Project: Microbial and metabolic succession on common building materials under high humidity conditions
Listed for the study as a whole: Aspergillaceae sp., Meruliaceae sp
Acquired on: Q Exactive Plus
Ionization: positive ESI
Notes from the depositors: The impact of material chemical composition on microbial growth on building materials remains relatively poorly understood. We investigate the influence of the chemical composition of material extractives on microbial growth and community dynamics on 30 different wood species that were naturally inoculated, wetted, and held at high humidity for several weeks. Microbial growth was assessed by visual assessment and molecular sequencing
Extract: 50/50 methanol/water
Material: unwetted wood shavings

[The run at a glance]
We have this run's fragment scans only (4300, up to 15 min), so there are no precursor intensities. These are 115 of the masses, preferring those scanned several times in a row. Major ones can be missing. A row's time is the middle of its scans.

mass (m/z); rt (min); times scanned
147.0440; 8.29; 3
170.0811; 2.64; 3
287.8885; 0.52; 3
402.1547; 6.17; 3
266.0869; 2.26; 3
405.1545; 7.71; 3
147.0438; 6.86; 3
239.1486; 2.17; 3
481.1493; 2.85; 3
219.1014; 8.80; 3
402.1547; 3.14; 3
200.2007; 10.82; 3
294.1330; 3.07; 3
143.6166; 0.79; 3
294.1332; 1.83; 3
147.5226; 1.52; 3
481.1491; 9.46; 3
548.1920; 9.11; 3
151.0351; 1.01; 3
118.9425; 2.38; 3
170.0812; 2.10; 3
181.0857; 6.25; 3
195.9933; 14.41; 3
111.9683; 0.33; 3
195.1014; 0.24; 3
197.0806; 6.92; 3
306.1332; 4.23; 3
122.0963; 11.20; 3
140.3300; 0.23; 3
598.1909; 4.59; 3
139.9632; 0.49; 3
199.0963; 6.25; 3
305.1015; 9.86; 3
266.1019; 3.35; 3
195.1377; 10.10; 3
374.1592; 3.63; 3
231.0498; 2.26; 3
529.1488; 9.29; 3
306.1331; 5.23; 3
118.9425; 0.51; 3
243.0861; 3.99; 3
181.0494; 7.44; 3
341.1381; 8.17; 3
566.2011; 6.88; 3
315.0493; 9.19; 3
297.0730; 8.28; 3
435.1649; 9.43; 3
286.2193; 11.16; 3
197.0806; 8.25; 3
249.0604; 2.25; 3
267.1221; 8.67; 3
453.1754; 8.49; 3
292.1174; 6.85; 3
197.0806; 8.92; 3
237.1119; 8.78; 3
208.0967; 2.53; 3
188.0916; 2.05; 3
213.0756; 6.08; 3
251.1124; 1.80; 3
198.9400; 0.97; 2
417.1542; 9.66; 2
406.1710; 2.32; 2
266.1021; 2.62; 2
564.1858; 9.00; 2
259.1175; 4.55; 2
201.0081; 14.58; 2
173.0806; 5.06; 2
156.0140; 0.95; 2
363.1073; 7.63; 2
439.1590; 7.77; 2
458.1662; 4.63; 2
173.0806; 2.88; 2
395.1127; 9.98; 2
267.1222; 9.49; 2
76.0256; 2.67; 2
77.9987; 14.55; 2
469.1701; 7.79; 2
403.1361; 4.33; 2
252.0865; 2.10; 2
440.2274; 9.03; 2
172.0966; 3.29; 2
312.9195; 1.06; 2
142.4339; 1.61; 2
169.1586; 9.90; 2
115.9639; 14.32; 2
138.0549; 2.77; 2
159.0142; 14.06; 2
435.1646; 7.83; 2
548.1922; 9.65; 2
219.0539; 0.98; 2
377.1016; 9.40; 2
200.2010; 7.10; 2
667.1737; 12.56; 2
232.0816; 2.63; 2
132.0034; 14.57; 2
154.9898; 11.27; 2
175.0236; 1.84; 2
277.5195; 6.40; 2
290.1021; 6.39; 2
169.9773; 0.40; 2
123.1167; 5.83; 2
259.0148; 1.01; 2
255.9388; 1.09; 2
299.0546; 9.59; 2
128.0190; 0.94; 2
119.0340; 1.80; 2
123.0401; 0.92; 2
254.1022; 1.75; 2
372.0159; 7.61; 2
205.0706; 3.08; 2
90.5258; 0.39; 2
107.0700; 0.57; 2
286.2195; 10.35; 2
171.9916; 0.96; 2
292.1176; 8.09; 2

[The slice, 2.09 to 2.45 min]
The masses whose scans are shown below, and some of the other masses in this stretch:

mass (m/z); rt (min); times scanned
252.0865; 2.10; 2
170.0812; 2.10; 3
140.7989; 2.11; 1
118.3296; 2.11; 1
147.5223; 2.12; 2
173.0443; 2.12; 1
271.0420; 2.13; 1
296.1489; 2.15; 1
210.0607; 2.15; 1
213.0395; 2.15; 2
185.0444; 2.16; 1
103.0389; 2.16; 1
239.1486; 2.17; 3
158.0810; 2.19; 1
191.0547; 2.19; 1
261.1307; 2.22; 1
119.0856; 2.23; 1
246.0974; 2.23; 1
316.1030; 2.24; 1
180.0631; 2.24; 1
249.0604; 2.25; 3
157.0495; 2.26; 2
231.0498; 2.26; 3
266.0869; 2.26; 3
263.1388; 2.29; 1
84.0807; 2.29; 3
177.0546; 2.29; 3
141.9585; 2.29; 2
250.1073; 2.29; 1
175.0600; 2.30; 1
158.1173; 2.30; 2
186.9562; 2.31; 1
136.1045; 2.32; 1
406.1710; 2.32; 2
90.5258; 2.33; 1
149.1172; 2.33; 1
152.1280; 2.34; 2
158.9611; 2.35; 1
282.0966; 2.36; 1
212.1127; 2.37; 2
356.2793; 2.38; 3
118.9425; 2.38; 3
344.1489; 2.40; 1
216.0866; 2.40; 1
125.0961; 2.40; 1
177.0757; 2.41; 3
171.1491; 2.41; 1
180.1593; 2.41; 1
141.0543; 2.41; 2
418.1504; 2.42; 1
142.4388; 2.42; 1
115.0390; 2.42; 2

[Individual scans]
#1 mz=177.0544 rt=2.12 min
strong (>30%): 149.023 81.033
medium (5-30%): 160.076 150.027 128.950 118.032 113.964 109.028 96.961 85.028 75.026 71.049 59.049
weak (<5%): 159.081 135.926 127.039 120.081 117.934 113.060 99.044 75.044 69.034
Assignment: Tentatively Monoethyl phthalate, CCOC(=O)c1ccccc1C(=O)O (C10H10O4, [M+H-H2O]+). Confidence 0.54.
Ranked candidates for C10H10O4 [M+H-H2O]+:
- Monoethyl phthalate, CCOC(=O)c1ccccc1C(=O)O: 0.54
- none of these: 0.46
Annotated peaks:
- 149.023 C8H5O3+
- 109.028 C6H5O2+
- 85.028 C4H5O2+
- 81.033 C5H5O+
- 69.034 C4H5O+

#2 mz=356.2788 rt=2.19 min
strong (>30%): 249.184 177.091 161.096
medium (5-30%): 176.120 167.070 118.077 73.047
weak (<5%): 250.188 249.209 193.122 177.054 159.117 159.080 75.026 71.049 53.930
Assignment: Best ion formula, uncertain: C20H38NO4+. Confidence 0.78.
Annotated peaks:
- 177.091 C11H13O2+
- 176.120 C12H16O+•
- 167.070 C9H11O3+
- 161.096 C11H13O+
- 118.077 C9H10+•

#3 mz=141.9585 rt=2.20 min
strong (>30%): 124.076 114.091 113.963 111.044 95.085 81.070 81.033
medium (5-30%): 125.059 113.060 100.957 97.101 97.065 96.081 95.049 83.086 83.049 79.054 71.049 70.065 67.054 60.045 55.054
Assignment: Likely iron adduct ion: FeC3H4NO2+. This scan alone may not settle the call. Confidence 0.95.

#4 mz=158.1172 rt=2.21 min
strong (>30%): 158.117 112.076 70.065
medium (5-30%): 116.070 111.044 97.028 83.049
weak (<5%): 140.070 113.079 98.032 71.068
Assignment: Ion C8H16NO2+, likely [M+H]+ of C8H15NO2; structure open. Confidence 0.88.
Annotated peaks:
- 158.117 precursor
- 116.070 C5H10NO2+
- 112.076 C6H10NO+
- 83.049 C5H7O+
- 70.065 C4H8N+

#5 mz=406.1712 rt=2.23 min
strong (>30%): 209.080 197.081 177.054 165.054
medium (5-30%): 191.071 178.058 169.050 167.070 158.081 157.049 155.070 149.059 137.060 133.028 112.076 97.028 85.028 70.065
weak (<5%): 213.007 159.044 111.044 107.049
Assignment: Ion C17H28NO10+, likely [M+NH4]+ of C17H24O10; structure open. Confidence 0.98.
Ranked candidates for C17H24O10 [M+NH4]+:
- COc1cc(C2OC3C(OC2CO)OC(CO)C(O)C3O)cc(OC)c1O: 0.06
- COc1ccc(C2OC3C(OC2CO)OC(CO)C(O)C3O)c(OC)c1O: 0.06
- none of these: 0.88
Annotated peaks:
- 209.080 C11H13O4+
- 197.081 C10H13O4+
- 191.071 C11H11O3+
- 177.054 C10H9O3+
- 169.050 C8H9O4+
- 167.070 C9H11O3+
- 165.054 C9H9O3+
- 159.044 C10H7O2+
- 158.081 C7H12NO3+
- 157.049 C7H9O4+
- 155.070 C8H11O3+
- 149.059 C9H9O2+
- 137.060 C8H9O2+
- 133.028 C8H5O2+
- 111.044 C6H7O2+
- 97.028 C5H5O2+
- 85.028 C4H5O2+

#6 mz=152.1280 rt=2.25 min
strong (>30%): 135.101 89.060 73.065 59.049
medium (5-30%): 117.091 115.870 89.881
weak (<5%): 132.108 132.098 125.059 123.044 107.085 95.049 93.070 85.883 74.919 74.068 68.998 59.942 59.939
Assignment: Likely 2-(2-Ethoxyethoxy)ethanol, CCOCCOCCO (C6H14O3, [M+NH4]+). Confidence 0.79.
Ranked candidates for C6H14O3 [M+NH4]+:
- 2-(2-Ethoxyethoxy)ethanol, CCOCCOCCO: 0.79
- none of these: 0.21
Annotated peaks:
- 135.101 C6H15O3+
- 117.091 C6H13O2+
- 89.060 C4H9O2+
- 73.065 C4H9O+ (piece *CCOCC)
- 59.049 C3H7O+

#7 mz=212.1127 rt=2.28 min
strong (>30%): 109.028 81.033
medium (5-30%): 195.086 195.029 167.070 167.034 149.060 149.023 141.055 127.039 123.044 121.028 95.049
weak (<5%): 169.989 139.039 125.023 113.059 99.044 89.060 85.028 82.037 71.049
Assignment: Tentatively Quebrachitol, COC1C(O)C(O)C(O)C(O)C1O or a related isomer (C7H14O6, [M+NH4]+). Confidence 0.52.
Ranked candidates for C7H14O6 [M+NH4]+:
- Quebrachitol, COC1C(O)C(O)C(O)C(O)C1O: 0.38
- none of these: 0.62
Annotated peaks:
- 195.086 C7H15O6+
- 141.055 C7H9O3+
- 127.039 C6H7O3+
- 123.044 C7H7O2+
- 109.028 C6H5O2+
- 95.049 C6H7O+
- 85.028 C4H5O2+
- 81.033 C5H5O+

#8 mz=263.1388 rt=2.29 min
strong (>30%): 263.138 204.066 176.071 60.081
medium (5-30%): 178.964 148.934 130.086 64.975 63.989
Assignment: Ion formula C14H19N2O3+; adduct and structure open. Confidence 0.99.
Ranked candidates for C14H18N2O3 [M]+:
- C[N+](C)(C)C(Cc1c[nH]c2ccc(O)cc12)C(=O)[O-]: 0.10
- none of these: 0.90
Annotated peaks:
- 263.138 precursor
- 204.066 C11H10NO3+
- 176.071 C10H10NO2+
- 130.086 C6H12NO2+
- 60.081 C3H10N+

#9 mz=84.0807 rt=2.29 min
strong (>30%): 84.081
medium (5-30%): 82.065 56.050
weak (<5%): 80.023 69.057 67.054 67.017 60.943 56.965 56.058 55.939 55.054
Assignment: Ion formula C5H10N+; adduct and structure open. Confidence 1.00.
Annotated peaks:
- 84.081 precursor
- 67.054 C5H7+
- 56.050 C3H6N+
- 55.054 C4H7+

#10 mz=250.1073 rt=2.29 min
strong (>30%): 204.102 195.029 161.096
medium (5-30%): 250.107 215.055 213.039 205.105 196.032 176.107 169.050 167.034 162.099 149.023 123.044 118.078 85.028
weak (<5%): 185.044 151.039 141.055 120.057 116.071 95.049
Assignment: Best ion formula, uncertain: C13H16NO4+. Confidence 0.80.
Annotated peaks:
- 250.107 precursor
- 204.102 C12H14NO2+
- 176.107 C11H14NO+
- 169.050 C8H9O4+
- 167.034 C8H7O4+
- 161.096 C11H13O+
- 149.023 C8H5O3+
- 123.044 C7H7O2+
- 116.071 C5H10NO2+
- 85.028 C4H5O2+

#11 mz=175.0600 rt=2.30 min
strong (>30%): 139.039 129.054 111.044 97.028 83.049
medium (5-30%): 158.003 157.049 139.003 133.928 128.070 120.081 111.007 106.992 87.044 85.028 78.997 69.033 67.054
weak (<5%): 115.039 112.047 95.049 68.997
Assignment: Ion formula C7H11O5+; adduct and structure open. Confidence 1.00.
Annotated peaks:
- 157.049 C7H9O4+
- 139.039 C7H7O3+
- 129.054 C6H9O3+
- 111.044 C6H7O2+
- 111.007 C5H3O3+
- 97.028 C5H5O2+
- 95.049 C6H7O+
- 87.044 C4H7O2+
- 85.028 C4H5O2+
- 83.049 C5H7O+
- 69.033 C4H5O+
- 68.997 C3HO2+
- 67.054 C5H7+

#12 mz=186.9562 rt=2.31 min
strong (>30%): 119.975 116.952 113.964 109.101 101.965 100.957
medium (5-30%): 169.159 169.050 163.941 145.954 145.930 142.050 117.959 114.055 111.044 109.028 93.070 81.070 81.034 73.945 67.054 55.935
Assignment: Likely inorganic or metal-containing ion. Confidence 0.80.

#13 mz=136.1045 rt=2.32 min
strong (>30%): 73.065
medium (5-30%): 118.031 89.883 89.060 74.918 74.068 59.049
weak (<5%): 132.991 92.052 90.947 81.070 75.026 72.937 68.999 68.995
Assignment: Likely 2-(2-Ethoxyethoxy)ethanol, CCOCCOCCO (C6H14O3, [M+H]+). What was isolated is the M+1 isotope of that ion. Confidence 0.74.

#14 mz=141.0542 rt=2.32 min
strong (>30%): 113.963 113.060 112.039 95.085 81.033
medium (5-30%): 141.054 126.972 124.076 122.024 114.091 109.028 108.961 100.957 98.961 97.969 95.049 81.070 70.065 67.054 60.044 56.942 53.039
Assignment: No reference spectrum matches. No formula scored well. Neutral losses: CO to 113.060, CH2O2 to 95.049, C2H4O2 to 81.033, C2H2O3 to 67.054. By mass alone: 113.060 C6H9O2+, 112.039 C5H6NO2+, 109.028 C6H5O2+, 95.049 C6H7O+, 81.070 C6H9+, 81.033 C5H5O+, 67.054 C5H7+, 60.044 C2H6NO+, 53.039 C4H5+.

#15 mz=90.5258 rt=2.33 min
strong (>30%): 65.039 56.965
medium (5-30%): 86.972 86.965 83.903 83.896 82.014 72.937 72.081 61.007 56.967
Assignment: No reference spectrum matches. No formula scored well.

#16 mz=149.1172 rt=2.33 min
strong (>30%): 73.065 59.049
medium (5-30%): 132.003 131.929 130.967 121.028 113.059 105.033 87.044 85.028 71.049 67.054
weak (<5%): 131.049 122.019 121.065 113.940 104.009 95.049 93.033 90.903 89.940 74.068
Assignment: Ion C7H17O3+, likely [M+H]+ of C7H16O3; structure open. Confidence 0.95.
Annotated peaks:
- 87.044 C4H7O2+
- 73.065 C4H9O+
- 71.049 C4H7O+
- 67.054 C5H7+
- 59.049 C3H7O+

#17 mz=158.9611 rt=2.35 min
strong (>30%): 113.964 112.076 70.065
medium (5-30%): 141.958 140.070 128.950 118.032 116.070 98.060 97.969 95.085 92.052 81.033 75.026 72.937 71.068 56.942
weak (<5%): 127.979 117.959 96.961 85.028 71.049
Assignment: Likely inorganic or metal-containing ion. This scan alone may not settle the call. Confidence 0.78.

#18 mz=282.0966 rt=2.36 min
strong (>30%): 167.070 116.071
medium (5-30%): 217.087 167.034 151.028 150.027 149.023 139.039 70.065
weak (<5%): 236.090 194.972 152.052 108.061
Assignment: Ion C13H16NO6+, likely [M+H]+ of C13H15NO6; structure open. Confidence 0.74.
Annotated peaks:
- 167.070 C9H11O3+
- 167.034 C8H7O4+
- 149.023 C8H5O3+
- 139.039 C7H7O3+
- 116.071 C5H10NO2+
- 70.065 C4H8N+

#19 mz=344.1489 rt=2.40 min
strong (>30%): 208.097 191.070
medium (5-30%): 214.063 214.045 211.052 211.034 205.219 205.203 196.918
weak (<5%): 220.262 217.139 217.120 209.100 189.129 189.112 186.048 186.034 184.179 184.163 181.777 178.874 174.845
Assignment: Ion C19H22NO5+, likely [M+H]+ of C19H21NO5; structure open. Confidence 0.74.
Annotated peaks:
- 208.097 C11H14NO3+
- 191.070 C11H11O3+

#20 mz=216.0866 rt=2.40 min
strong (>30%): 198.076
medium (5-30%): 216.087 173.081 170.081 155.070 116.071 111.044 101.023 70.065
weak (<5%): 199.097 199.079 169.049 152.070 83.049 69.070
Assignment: Likely Succinyl-L-proline, O=C(O)CCC(=O)N1CCCC1C(=O)O (C9H13NO5, [M+H]+). Confidence 0.73.
Ranked candidates for C9H13NO5 [M+H]+:
- Succinyl-L-proline, O=C(O)CCC(=O)N1CCCC1C(=O)O: 0.73
- none of these: 0.27
Annotated peaks:
- 216.087 precursor
- 198.076 C9H12NO4+
- 173.081 C8H13O4+
- 170.081 C8H12NO3+
- 155.070 C8H11O3+
- 116.071 C5H10NO2+ (piece *N1CCCC1C(=O)O)
- 111.044 C6H7O2+
- 101.023 C4H5O3+ (piece *C(=O)CCC(=O)O)
- 70.065 C4H8N+ pyrrolinium (proline/pyrrolidine immonium)

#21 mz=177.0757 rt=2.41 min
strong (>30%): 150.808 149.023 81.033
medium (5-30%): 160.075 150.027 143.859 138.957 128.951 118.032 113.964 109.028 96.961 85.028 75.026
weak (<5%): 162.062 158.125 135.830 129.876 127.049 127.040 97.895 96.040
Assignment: Best ion formula, uncertain: C7H13O5+. Much of the strong signal is not assigned to this ion.

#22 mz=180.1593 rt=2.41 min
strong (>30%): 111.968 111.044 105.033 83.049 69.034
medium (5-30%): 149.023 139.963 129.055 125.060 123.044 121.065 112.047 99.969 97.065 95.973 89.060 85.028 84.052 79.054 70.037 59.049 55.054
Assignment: Best ion formula, uncertain: C8H22NO3+. Another ion of the same compound would help confirm this. Much of the strong signal is not assigned to this ion.

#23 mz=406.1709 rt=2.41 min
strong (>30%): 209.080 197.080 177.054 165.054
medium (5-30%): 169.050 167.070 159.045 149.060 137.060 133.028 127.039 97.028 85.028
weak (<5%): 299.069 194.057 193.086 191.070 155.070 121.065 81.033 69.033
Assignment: Ion C17H28NO10+, likely [M+NH4]+ of C17H24O10; structure open. Confidence 0.99.
Ranked candidates for C17H24O10 [M+NH4]+:
- COc1cc(C2OC3C(OC2CO)OC(CO)C(O)C3O)cc(OC)c1O: 0.07
- COc1ccc(C2OC3C(OC2CO)OC(CO)C(O)C3O)c(OC)c1O: 0.06
- none of these: 0.87
Annotated peaks:
- 209.080 C11H13O4+
- 197.080 C10H13O4+
- 177.054 C10H9O3+
- 169.050 C8H9O4+
- 167.070 C9H11O3+
- 165.054 C9H9O3+
- 159.045 C10H7O2+
- 155.070 C8H11O3+
- 149.060 C9H9O2+
- 137.060 C8H9O2+
- 133.028 C8H5O2+
- 127.039 C6H7O3+
- 97.028 C5H5O2+
- 85.028 C4H5O2+

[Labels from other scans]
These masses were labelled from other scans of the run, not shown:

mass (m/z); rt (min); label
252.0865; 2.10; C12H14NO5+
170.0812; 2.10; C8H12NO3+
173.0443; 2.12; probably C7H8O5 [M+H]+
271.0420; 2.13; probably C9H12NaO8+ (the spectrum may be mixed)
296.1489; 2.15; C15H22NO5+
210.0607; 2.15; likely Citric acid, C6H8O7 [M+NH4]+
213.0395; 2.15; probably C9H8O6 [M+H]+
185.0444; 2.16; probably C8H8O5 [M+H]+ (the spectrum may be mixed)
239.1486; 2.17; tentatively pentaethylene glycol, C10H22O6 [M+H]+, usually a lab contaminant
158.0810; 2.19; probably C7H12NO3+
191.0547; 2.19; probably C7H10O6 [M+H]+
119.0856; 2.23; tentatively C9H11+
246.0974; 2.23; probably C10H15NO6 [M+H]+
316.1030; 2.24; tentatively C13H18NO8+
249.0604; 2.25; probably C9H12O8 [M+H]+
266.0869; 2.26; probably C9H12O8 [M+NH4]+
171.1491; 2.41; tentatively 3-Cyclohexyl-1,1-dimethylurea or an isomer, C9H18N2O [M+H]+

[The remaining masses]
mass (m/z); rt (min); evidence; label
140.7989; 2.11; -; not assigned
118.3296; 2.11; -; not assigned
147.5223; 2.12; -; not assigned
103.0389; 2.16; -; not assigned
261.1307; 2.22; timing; probably [M+Na]+ of the molecule that gives 239.1486 (tentatively pentaethylene glycol), usually a lab contaminant
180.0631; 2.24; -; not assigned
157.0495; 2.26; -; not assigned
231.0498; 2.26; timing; probably [M+H-H2O]+ of the molecule that gives 249.0604 (C9H12O8)
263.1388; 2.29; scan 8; C14H19N2O3+
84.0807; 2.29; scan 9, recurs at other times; C5H10N+ (perhaps background, or a peak's tail)
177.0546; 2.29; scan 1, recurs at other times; tentatively Monoethyl phthalate, C10H10O4 [M+H-H2O]+, usually a lab contaminant (perhaps background, or a peak's tail)
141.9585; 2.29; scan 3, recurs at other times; probably an iron adduct ion (perhaps background, or a peak's tail)
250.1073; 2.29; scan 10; tentatively C13H16NO4+
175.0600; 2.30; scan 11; C7H11O5+
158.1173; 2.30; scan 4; probably C8H15NO2 [M+H]+
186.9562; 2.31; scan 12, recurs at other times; probably an inorganic or metal-containing ion (perhaps background, or a peak's tail)
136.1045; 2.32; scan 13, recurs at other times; perhaps an isotope peak of C6H15O3+ (perhaps background, or a peak's tail)
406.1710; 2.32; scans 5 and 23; probably C17H24O10 [M+NH4]+
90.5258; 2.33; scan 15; not assigned
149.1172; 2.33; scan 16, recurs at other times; probably C7H16O3 [M+H]+ (perhaps background, or a peak's tail)
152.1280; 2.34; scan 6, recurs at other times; likely 2-(2-Ethoxyethoxy)ethanol, C6H14O3 [M+NH4]+, usually a lab contaminant (perhaps background, or a peak's tail)
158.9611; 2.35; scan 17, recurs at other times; probably an inorganic or metal-containing ion (perhaps background, or a peak's tail)
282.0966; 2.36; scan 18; probably C13H15NO6 [M+H]+
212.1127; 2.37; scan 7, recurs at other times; tentatively Quebrachitol or an isomer, C7H14O6 [M+NH4]+ (perhaps background, or a peak's tail)
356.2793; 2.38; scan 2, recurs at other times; tentatively C20H38NO4+ (perhaps background, or a peak's tail)
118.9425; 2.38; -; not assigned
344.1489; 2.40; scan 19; probably C19H21NO5 [M+H]+
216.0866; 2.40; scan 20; likely Succinyl-L-proline, C9H13NO5 [M+H]+
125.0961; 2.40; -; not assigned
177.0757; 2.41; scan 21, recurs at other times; tentatively C7H13O5+ (the spectrum may be mixed) (perhaps background, or a peak's tail)
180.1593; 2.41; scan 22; tentatively C8H22NO3+ (the spectrum may be mixed)
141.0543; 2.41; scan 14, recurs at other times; not assigned (perhaps background, or a peak's tail)
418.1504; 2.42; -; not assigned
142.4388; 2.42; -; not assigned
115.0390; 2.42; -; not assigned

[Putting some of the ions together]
- At 2.17 min, 2 masses probably come from one molecule, tentatively pentaethylene glycol (C10H22O6), usually a lab contaminant: 239.1486 [M+H]+ and 261.1307 [M+Na]+.
- At 2.25 min, 2 masses probably come from one molecule, C9H12O8: 249.0604 [M+H]+ and 231.0498 [M+H-H2O]+.